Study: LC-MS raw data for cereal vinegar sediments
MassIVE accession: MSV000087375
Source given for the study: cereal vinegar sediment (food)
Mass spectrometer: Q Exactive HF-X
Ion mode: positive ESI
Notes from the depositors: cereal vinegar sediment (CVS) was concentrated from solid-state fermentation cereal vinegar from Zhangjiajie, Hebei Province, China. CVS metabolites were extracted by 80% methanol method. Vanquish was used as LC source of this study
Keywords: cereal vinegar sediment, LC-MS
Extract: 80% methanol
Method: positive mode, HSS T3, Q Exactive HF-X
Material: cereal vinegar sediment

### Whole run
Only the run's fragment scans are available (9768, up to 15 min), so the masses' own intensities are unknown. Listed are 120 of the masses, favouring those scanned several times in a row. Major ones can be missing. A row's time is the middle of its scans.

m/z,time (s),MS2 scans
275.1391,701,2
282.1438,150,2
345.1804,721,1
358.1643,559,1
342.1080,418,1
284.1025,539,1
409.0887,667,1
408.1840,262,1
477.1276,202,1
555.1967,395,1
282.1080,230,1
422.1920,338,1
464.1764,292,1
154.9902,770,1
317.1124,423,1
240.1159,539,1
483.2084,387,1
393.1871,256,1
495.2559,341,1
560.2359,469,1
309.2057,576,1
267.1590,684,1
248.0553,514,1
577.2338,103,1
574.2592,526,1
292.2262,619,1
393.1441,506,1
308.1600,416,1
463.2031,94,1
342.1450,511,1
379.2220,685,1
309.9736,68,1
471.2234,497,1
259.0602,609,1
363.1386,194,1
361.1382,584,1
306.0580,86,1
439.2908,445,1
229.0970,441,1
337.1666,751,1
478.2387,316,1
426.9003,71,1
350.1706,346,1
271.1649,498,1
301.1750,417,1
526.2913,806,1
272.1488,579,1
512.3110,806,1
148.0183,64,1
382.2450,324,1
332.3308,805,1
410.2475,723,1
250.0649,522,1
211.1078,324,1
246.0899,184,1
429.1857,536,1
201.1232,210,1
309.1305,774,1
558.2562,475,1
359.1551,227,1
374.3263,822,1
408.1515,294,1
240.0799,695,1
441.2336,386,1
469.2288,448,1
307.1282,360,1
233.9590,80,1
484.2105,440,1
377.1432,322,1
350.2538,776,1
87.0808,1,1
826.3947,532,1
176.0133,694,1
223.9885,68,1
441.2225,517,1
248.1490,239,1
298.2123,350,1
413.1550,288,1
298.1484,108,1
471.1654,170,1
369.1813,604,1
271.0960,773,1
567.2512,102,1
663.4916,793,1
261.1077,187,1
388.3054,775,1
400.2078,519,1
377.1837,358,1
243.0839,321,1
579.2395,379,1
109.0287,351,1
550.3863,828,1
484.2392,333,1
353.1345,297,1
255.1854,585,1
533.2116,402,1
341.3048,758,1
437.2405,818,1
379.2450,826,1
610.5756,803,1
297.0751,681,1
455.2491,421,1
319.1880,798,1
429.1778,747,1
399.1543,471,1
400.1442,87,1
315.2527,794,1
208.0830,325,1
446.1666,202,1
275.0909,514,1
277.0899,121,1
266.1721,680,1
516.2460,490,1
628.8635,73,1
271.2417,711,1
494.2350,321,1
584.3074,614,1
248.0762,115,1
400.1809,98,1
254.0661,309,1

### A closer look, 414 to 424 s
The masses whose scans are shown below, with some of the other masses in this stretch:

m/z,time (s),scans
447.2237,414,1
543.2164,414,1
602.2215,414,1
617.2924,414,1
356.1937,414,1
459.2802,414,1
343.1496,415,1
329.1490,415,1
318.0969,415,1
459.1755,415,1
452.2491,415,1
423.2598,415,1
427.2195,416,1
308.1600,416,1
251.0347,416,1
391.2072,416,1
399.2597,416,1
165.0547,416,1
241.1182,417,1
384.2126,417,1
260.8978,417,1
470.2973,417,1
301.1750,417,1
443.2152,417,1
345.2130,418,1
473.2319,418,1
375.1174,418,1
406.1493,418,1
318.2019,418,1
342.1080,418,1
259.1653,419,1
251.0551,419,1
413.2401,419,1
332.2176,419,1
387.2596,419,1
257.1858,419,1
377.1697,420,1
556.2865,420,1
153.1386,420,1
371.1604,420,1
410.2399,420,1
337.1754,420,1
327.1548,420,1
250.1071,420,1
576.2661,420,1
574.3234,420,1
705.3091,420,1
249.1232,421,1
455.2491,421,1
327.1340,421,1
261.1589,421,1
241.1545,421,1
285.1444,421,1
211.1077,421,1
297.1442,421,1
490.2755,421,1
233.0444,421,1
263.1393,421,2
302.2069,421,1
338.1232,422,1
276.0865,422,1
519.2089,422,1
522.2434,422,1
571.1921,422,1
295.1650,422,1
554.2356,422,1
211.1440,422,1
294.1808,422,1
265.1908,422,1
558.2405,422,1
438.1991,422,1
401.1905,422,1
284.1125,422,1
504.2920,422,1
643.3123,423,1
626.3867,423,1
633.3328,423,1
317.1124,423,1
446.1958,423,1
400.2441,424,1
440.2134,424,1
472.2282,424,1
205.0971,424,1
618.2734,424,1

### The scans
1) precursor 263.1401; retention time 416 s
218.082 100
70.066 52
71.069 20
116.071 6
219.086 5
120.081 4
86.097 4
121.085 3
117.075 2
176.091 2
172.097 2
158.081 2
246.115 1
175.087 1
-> Low-mass fragments fit 116.071 C5H10NO2+, 70.066 C4H8N+. Possible markers: 70.066 (proline immonium). No confident formula. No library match.

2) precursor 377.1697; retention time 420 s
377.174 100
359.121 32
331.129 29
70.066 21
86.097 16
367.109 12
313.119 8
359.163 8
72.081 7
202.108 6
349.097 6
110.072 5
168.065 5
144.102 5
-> Precursor loses C2H6O to 331.129. Low-mass fragments fit 144.102 C7H14NO2+, 110.072 C5H8N3+, 86.097 C5H12N+, 72.081 C4H10N+, 70.066 C4H8N+. Possible markers: 110.072 (histidine immonium), 86.097 (leucine or isoleucine immonium), 70.066 (proline immonium). No confident formula. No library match.

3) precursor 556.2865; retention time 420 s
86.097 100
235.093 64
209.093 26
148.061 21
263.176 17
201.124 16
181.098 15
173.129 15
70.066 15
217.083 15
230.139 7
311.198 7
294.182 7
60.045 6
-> Low-mass fragments fit 173.129 C8H17N2O2+, 148.061 C5H10NO4+, 86.097 C5H12N+, 70.066 C4H8N+. Possible markers: 86.097 (leucine or isoleucine immonium). Candidate ion formulas, none certain: C26H42N3O10+ 0.08. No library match.

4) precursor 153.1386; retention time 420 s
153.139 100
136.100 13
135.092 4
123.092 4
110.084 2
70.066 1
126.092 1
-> Ion formula C9H17N2+; adduct and structure open.

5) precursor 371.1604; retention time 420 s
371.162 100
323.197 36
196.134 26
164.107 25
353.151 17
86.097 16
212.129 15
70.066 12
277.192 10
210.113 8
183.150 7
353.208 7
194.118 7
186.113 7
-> Tentative composition C20H23N2O5+. This ion alone may not settle the call. Estimated probability 0.74.
Peak assignments:
- 70.066 C4H8N+
- 86.097 C5H12N+
- 164.107 C10H14NO+
- 186.113 C9H16NO3+ (loss of C11H7NO2)
- 194.118 C11H16NO2+ (loss of C9H7NO3)
- 196.134 C11H18NO2+ (loss of C9H5NO3)
- 210.113 C11H16NO3+ (loss of C9H7NO2)
- 212.129 C11H18NO3+ (loss of C9H5NO2)
- 353.151 C20H21N2O4+ (loss of H2O)
- 371.162 C20H23N2O5+ (precursor)

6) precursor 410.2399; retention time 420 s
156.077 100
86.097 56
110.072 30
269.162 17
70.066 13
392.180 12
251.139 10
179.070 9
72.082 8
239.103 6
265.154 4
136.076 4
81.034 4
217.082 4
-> Low-mass fragments fit 156.077 C6H10N3O2+, 110.072 C5H8N3+, 86.097 C5H12N+, 72.082 C4H10N+, 70.066 C4H8N+. Possible markers: 110.072 (histidine immonium), 86.097 (leucine or isoleucine immonium). Candidate ion formulas, none certain: C19H32N5O5+ 0.13. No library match.

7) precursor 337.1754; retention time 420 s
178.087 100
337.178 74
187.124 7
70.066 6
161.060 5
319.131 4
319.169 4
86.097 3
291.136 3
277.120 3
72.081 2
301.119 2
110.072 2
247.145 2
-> Likely formula C17H24N2O5 ([M+H]+, ion C17H25N2O5+). Estimated probability 0.97. Class: Carboxylic acids and derivatives.
Peak assignments:
- 70.066 C4H8N+
- 161.060 C10H9O2+ (loss of C7H16N2O3)
- 178.087 C10H12NO2+ (loss of C7H13NO3)
- 187.124 C12H15N2+ (loss of C5H10O5)
- 337.178 C17H25N2O5+ (precursor)

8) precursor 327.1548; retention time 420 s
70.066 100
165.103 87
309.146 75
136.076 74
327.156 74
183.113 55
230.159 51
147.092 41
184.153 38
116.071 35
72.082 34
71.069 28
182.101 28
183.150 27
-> Likely formula C15H22N2O6 ([M+H]+, ion C15H23N2O6+). Estimated probability 0.82.
Peak assignments:
- 70.066 C4H8N+
- 72.082 C4H10N+
- 116.071 C5H10NO2+
- 136.076 C8H10NO+ (loss of C7H13NO5)
- 147.092 C9H11N2+ (loss of C6H12O6)
- 165.103 C9H13N2O+ (loss of C6H10O5)
- 183.113 C9H15N2O2+ (loss of C6H8O4)
- 183.150 C10H19N2O+ (loss of C5H4O5)
- 309.146 C15H21N2O5+ (loss of H2O)
- 327.156 C15H23N2O6+ (precursor)

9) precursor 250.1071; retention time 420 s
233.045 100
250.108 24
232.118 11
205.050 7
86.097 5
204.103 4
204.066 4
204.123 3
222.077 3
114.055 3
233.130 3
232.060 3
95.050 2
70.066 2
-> Tentative composition C13H16NO4+. This ion alone may not settle the call. Some main peaks are unassigned, so the spectrum may be mixed.

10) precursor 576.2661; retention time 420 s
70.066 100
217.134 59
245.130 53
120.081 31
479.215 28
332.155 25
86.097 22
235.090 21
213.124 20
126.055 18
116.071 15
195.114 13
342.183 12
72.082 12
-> Likely formula C27H37N5O9 ([M+H]+, ion C27H38N5O9+). Estimated probability 1.00. Class: Polypeptides.
Peak assignments:
- 70.066 C4H8N+
- 72.082 C4H10N+
- 86.097 C5H12N+
- 116.071 C5H10NO2+
- 120.081 C8H10N+
- 126.055 C6H8NO2+
- 195.114 C10H15N2O2+
- 213.124 C10H17N2O3+
- 217.134 C13H17N2O+
- 245.130 C14H17N2O2+
- 342.183 C19H24N3O3+
- 479.215 C22H31N4O8+ (loss of C5H7NO)

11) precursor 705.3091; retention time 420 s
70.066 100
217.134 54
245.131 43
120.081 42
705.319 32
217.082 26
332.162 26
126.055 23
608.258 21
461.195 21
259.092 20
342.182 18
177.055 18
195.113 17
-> Low-mass fragments fit 126.055 C6H8NO2+, 120.081 C8H10N+, 70.066 C4H8N+. Possible markers: 120.081 (phenylalanine immonium), 70.066 (proline immonium). No confident formula. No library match.

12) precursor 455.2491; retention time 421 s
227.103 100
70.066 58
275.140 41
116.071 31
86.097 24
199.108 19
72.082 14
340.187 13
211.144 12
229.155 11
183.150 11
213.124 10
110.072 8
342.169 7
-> Likely formula C21H34N4O7 ([M+H]+, ion C21H35N4O7+). Estimated probability 0.99. Class: Polypeptides.
Peak assignments:
- 70.066 C4H8N+
- 72.082 C4H10N+
- 86.097 C5H12N+
- 110.072 C5H8N3+
- 116.071 C5H10NO2+
- 183.150 C10H19N2O+
- 199.108 C9H15N2O3+
- 211.144 C11H19N2O2+
- 213.124 C10H17N2O3+
- 227.103 C10H15N2O4+
- 229.155 C11H21N2O3+
- 275.140 C15H19N2O3+ (loss of C6H16N2O4)

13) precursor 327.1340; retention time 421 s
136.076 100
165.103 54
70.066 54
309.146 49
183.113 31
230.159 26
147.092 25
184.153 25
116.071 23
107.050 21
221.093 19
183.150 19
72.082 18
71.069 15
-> Low-mass fragments fit 165.103 C9H13N2O+, 147.092 C9H11N2+, 136.076 C8H10NO+, 116.071 C5H10NO2+, 107.050 C7H7O+, 72.082 C4H10N+, 70.066 C4H8N+. Possible markers: 136.076 (tyrosine immonium), 70.066 (proline immonium). Candidate ion formulas, none certain: C18H19N2O4+ 0.31. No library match.

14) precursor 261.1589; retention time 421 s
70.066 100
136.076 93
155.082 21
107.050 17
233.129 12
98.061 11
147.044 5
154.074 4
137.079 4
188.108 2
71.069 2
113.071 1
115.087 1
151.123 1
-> Precursor loses C2H4 to 233.129. Candidate ion formulas, none certain: C15H21N2O2+ 0.52. Under C15H21N2O2+: assigned ions: 233.129 C13H17N2O2+, 155.082 C7H11N2O2+, 147.044 C9H7O2+, 136.076 C8H10NO+, 107.050 C7H7O+, 98.061 C5H8NO+, 70.066 C4H8N+. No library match.

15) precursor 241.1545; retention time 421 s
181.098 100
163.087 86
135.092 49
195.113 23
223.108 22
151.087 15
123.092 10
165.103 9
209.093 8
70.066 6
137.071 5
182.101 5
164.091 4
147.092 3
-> Likely formula C12H20N2O3 ([M+H]+, ion C12H21N2O3+). Estimated probability 0.86.
Peak assignments:
- 70.066 C4H8N+ (loss of C8H13NO3)
- 123.092 C7H11N2+ (loss of C5H10O3)
- 135.092 C8H11N2+ (loss of C4H10O3)
- 137.071 C7H9N2O+ (loss of C5H12O2)
- 151.087 C8H11N2O+ (loss of C4H10O2)
- 163.087 C9H11N2O+
- 165.103 C9H13N2O+ (loss of C3H8O2)
- 181.098 C9H13N2O2+ (loss of C3H8O)
- 195.113 C10H15N2O2+ (loss of C2H6O)

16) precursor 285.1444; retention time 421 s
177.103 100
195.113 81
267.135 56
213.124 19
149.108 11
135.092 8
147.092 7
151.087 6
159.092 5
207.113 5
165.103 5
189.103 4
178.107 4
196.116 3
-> Likely formula C13H20N2O5 ([M+H]+, ion C13H21N2O5+). Estimated probability 0.98.
Peak assignments:
- 135.092 C8H11N2+ (loss of C5H10O5)
- 147.092 C9H11N2+ (loss of C4H10O5)
- 149.108 C9H13N2+ (loss of C4H8O5)
- 151.087 C8H11N2O+ (loss of C5H10O4)
- 159.092 C10H11N2+
- 165.103 C9H13N2O+ (loss of C4H8O4)
- 177.103 C10H13N2O+ (loss of C3H8O4)
- 195.113 C10H15N2O2+ (loss of C3H6O3)
- 213.124 C10H17N2O3+ (loss of C3H4O2)
- 267.135 C13H19N2O4+ (loss of H2O)

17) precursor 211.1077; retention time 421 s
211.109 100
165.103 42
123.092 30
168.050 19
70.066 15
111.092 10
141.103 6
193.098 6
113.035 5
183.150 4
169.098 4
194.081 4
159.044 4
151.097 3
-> Ion formula C10H15N2O3+; adduct and structure open. Estimated probability 1.00.
Peak assignments:
- 70.066 C4H8N+ (loss of C6H7NO3)
- 111.092 C6H11N2+ (loss of C4H4O3)
- 113.035 C4H5N2O2+ (loss of C6H10O)
- 123.092 C7H11N2+ (loss of C3H4O3)
- 141.103 C7H13N2O+ (loss of C3H2O2)
- 165.103 C9H13N2O+ (loss of CH2O2)
- 169.098 C8H13N2O2+ (loss of C2H2O)
- 193.098 C10H13N2O2+ (loss of H2O)
- 194.081 C10H12NO3+ (loss of NH3)
- 211.109 C10H15N2O3+ (precursor)

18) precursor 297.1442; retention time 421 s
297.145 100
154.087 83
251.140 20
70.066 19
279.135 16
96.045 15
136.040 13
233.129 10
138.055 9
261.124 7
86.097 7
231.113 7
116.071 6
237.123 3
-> Likely formula C14H20N2O5 ([M+H]+, ion C14H21N2O5+). Estimated probability 0.72.
Peak assignments:
- 70.066 C4H8N+
- 86.097 C5H12N+
- 96.045 C5H6NO+
- 116.071 C5H10NO2+ (loss of C9H11NO3)
- 136.040 C7H6NO2+ (loss of C7H15NO3)
- 138.055 C7H8NO2+ (loss of C7H13NO3)
- 154.087 C8H12NO2+ (loss of C6H9NO3)
- 231.113 C13H15N2O2+
- 233.129 C13H17N2O2+ (loss of CH2O2 + H2O)
- 251.140 C13H19N2O3+ (loss of CH2O2)
- 261.124 C14H17N2O3+ (loss of 2 H2O)
- 279.135 C14H19N2O4+ (loss of H2O)
- 297.145 C14H21N2O5+ (precursor)

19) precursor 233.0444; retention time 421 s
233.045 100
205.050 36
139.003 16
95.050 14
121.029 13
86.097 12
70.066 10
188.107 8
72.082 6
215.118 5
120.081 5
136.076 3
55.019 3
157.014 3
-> Precursor loses CO to 205.050. Low-mass fragments fit 157.014 C6H5O5+, 95.050 C6H7O+, 72.082 C4H10N+, 70.066 C4H8N+, 55.019 C3H3O+. Possible markers: 70.066 (proline immonium). No confident formula. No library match.

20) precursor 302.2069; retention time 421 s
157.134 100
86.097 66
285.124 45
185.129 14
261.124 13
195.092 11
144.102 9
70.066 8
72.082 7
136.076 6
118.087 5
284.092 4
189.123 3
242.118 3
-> Tentative composition C14H28N3O4+. A better scan would help confirm this. Estimated probability 0.66.
Peak assignments:
- 70.066 C4H8N+
- 72.082 C4H10N+
- 86.097 C5H12N+
- 118.087 C5H12NO2+ (loss of C9H16N2O2)
- 136.076 C8H10NO+
- 144.102 C7H14NO2+ (loss of C7H14N2O2)
- 157.134 C8H17N2O+ (loss of C6H11NO3)
- 185.129 C9H17N2O2+ (loss of C5H11NO2)
Structure candidates for C14H27N3O4 [M+H]+, most likely first:
- Ala-Val-Leu, CC(C)CC(NC(=O)C(NC(=O)C(C)N)C(C)C)C(=O)O (0.11)
- Gly-Ile-Ile, CCC(C)C(NC(=O)C(NC(=O)CN)C(C)CC)C(=O)O (0.10)
- Ala-Val-Ile, CCC(C)C(NC(=O)C(NC(=O)C(C)N)C(C)C)C(=O)O (0.04)
- other (0.75)

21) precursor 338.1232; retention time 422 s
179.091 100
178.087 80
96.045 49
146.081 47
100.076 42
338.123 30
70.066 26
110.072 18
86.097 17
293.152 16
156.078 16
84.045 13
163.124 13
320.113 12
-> Tentative composition C16H20NO7+. Estimated probability 0.75.
Peak assignments:
- 70.066 C4H8N+
- 84.045 C4H6NO+
- 86.097 C5H12N+
- 96.045 C5H6NO+
- 100.076 C5H10NO+
- 146.081 C6H12NO3+ (loss of C10H8O4)
- 178.087 C10H12NO2+ (loss of C6H8O5)
- 320.113 C16H18NO6+ (loss of H2O)
- 338.123 C16H20NO7+ (precursor)

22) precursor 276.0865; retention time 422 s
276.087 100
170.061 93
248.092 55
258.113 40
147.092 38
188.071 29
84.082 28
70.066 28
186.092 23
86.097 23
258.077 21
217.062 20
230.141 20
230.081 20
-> Tentative composition C14H14NO5+. Estimated probability 0.79.
Peak assignments:
- 70.066 C4H8N+
- 170.061 C11H8NO+ (loss of C3H6O4)
- 186.092 C12H12NO+ (loss of C2H2O4)
- 188.071 C11H10NO2+ (loss of C3H4O3)
- 230.081 C13H12NO3+ (loss of CH2O2)
- 248.092 C13H14NO4+ (loss of CO)
- 258.077 C14H12NO4+ (loss of H2O)
- 276.087 C14H14NO5+ (precursor)

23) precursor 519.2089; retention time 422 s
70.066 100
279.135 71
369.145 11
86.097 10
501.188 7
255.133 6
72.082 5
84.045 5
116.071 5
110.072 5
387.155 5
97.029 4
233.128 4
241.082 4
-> Low-mass fragments fit 116.071 C5H10NO2+, 86.097 C5H12N+, 84.045 C4H6NO+, 72.082 C4H10N+, 70.066 C4H8N+. Possible markers: 70.066 (proline immonium). No confident formula. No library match.

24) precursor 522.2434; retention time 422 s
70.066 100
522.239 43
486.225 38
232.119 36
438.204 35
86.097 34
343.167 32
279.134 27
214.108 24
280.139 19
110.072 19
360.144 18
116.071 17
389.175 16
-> Precursor loses 2 H2O to 486.225. Low-mass fragments fit 116.071 C5H10NO2+, 110.072 C5H8N3+, 86.097 C5H12N+, 70.066 C4H8N+. Possible markers: 110.072 (histidine immonium), 86.097 (leucine or isoleucine immonium), 70.066 (proline immonium). No confident formula. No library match.

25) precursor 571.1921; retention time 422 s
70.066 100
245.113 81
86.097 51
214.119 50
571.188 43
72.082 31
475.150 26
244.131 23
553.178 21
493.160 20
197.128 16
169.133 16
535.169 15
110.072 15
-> Low-mass fragments fit 110.072 C5H8N3+, 86.097 C5H12N+, 72.082 C4H10N+, 70.066 C4H8N+. Possible markers: 86.097 (leucine or isoleucine immonium), 70.066 (proline immonium). No confident formula. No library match.

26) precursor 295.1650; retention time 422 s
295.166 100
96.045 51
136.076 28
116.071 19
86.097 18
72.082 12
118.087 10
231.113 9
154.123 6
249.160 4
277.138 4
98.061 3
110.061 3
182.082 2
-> Tentative composition C15H23N2O4+. A better scan would help confirm this. Estimated probability 0.87.
Peak assignments:
- 72.082 C4H10N+
- 86.097 C5H12N+
- 96.045 C5H6NO+ (loss of C10H17NO3)
- 98.061 C5H8NO+ (loss of C10H15NO3)
- 110.061 C6H8NO+ (loss of C9H15NO3)
- 116.071 C5H10NO2+ (loss of C10H13NO2)
- 118.087 C5H12NO2+ (loss of C10H11NO2)
- 136.076 C8H10NO+ (loss of C7H13NO3)
- 154.123 C9H16NO+ (loss of C6H7NO3)
- 182.082 C9H12NO3+ (loss of C6H11NO)
- 231.113 C13H15N2O2+
- 249.160 C14H21N2O2+ (loss of CH2O2)
- 295.166 C15H23N2O4+ (precursor)

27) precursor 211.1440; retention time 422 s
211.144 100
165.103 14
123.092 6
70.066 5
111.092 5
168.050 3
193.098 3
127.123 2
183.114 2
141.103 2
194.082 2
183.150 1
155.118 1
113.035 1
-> Likely formula C11H18N2O2 ([M+H]+, ion C11H19N2O2+). Estimated probability 0.78.
Peak assignments:
- 70.066 C4H8N+ (loss of C7H11NO2)
- 111.092 C6H11N2+ (loss of C5H8O2)
- 113.035 C4H5N2O2+ (loss of C7H14)
- 123.092 C7H11N2+ (loss of C4H8O2)
- 127.123 C7H15N2+ (loss of C4H4O2)
- 141.103 C7H13N2O+ (loss of C4H6O)
- 155.118 C8H15N2O+ (loss of C3H4O)
- 165.103 C9H13N2O+ (loss of C2H6O)
- 183.114 C9H15N2O2+ (loss of C2H4)
- 183.150 C10H19N2O+ (loss of CO)
- 211.144 C11H19N2O2+ (precursor)

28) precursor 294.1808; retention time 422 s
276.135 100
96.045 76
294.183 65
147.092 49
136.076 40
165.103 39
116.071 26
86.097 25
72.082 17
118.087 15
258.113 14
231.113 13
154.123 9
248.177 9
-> Low-mass fragments fit 165.103 C9H13N2O+, 154.123 C9H16NO+, 147.092 C9H11N2+, 136.076 C8H10NO+, 118.087 C5H12NO2+, 116.071 C5H10NO2+, 96.045 C5H6NO+, 86.097 C5H12N+, 72.082 C4H10N+. Possible markers: 136.076 (tyrosine immonium), 86.097 (leucine or isoleucine immonium). No confident formula. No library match.

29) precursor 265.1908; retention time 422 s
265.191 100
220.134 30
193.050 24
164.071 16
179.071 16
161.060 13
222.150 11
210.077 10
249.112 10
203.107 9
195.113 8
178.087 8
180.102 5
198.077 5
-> Precursor loses C2H7N to 220.134. No confident formula. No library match.

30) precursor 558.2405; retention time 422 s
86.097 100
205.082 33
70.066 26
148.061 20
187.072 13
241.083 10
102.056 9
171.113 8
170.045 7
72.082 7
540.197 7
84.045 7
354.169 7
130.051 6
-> Low-mass fragments fit 171.113 C8H15N2O2+, 148.061 C5H10NO4+, 130.051 C5H8NO3+, 102.056 C4H8NO2+, 86.097 C5H12N+, 84.045 C4H6NO+, 72.082 C4H10N+, 70.066 C4H8N+. Possible markers: 86.097 (leucine or isoleucine immonium), 70.066 (proline immonium). Candidate ion formulas, none certain: C23H36N5O11+ 0.10. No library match.

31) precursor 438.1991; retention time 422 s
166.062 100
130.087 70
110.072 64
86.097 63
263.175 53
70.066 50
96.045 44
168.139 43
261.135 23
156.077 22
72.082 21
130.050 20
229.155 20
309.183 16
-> Low-mass fragments fit 168.139 C10H18NO+, 156.077 C6H10N3O2+, 130.087 C6H12NO2+, 130.050 C5H8NO3+, 110.072 C5H8N3+, 96.045 C5H6NO+, 86.097 C5H12N+, 72.082 C4H10N+, 70.066 C4H8N+. Possible markers: 110.072 (histidine immonium), 86.097 (leucine or isoleucine immonium), 70.066 (proline immonium). No confident formula. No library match.

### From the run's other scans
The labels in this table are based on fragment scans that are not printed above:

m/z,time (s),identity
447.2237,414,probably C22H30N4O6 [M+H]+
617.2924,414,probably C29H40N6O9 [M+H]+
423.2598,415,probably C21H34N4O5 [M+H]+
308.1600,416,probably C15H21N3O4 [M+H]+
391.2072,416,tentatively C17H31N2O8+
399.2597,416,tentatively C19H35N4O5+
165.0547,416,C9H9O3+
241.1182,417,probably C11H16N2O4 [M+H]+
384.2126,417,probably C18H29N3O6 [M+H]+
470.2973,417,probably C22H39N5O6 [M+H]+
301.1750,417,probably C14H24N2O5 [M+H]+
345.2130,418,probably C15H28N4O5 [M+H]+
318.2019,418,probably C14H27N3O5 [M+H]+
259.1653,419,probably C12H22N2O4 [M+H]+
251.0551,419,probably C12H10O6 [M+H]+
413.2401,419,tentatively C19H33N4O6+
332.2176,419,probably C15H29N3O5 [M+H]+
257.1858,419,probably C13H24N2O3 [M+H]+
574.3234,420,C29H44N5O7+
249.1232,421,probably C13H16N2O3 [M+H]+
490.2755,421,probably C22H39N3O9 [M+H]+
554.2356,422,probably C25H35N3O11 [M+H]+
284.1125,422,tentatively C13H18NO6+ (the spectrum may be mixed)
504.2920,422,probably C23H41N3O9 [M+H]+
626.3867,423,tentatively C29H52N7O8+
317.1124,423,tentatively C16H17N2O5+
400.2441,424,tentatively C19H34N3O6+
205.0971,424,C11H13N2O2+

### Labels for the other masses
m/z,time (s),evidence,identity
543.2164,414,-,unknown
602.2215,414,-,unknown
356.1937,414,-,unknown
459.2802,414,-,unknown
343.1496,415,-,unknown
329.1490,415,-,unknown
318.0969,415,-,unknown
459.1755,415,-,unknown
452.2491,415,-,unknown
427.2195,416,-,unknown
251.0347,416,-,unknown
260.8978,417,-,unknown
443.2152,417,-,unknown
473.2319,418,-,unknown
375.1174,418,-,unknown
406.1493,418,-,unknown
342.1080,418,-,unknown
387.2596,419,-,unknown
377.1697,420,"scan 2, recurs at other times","unknown (perhaps background, or a peak's tail)"
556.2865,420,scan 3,unknown
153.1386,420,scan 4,probably C9H17N2+
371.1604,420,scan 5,tentatively C20H23N2O5+
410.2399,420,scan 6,unknown
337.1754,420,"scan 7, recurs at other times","probably C17H24N2O5 [M+H]+ (perhaps background, or a peak's tail)"
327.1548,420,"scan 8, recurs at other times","probably C15H22N2O6 [M+H]+ (perhaps background, or a peak's tail)"
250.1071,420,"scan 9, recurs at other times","tentatively C13H16NO4+ (the spectrum may be mixed) (perhaps background, or a peak's tail)"
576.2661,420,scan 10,probably C27H37N5O9 [M+H]+
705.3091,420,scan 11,unknown
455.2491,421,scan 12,probably C21H34N4O7 [M+H]+
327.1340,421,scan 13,unknown
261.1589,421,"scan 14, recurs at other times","unknown (perhaps background, or a peak's tail)"
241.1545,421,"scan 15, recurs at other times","probably C12H20N2O3 [M+H]+ (perhaps background, or a peak's tail)"
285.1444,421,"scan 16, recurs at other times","probably C13H20N2O5 [M+H]+ (perhaps background, or a peak's tail)"
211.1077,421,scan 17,C10H15N2O3+
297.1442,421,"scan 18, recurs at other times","probably C14H20N2O5 [M+H]+ (perhaps background, or a peak's tail)"
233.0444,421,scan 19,unknown
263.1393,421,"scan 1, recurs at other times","unknown (perhaps background, or a peak's tail)"
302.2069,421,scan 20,tentatively C14H28N3O4+
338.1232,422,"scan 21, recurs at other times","tentatively C16H20NO7+ (perhaps background, or a peak's tail)"
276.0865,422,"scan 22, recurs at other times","tentatively C14H14NO5+ (perhaps background, or a peak's tail)"
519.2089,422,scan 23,unknown
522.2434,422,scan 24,unknown
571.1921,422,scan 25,unknown
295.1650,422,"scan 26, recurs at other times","tentatively C15H23N2O4+ (perhaps background, or a peak's tail)"
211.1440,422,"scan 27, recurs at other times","probably C11H18N2O2 [M+H]+ (perhaps background, or a peak's tail)"
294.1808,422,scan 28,unknown
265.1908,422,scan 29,unknown
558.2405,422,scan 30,unknown
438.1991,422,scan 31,unknown
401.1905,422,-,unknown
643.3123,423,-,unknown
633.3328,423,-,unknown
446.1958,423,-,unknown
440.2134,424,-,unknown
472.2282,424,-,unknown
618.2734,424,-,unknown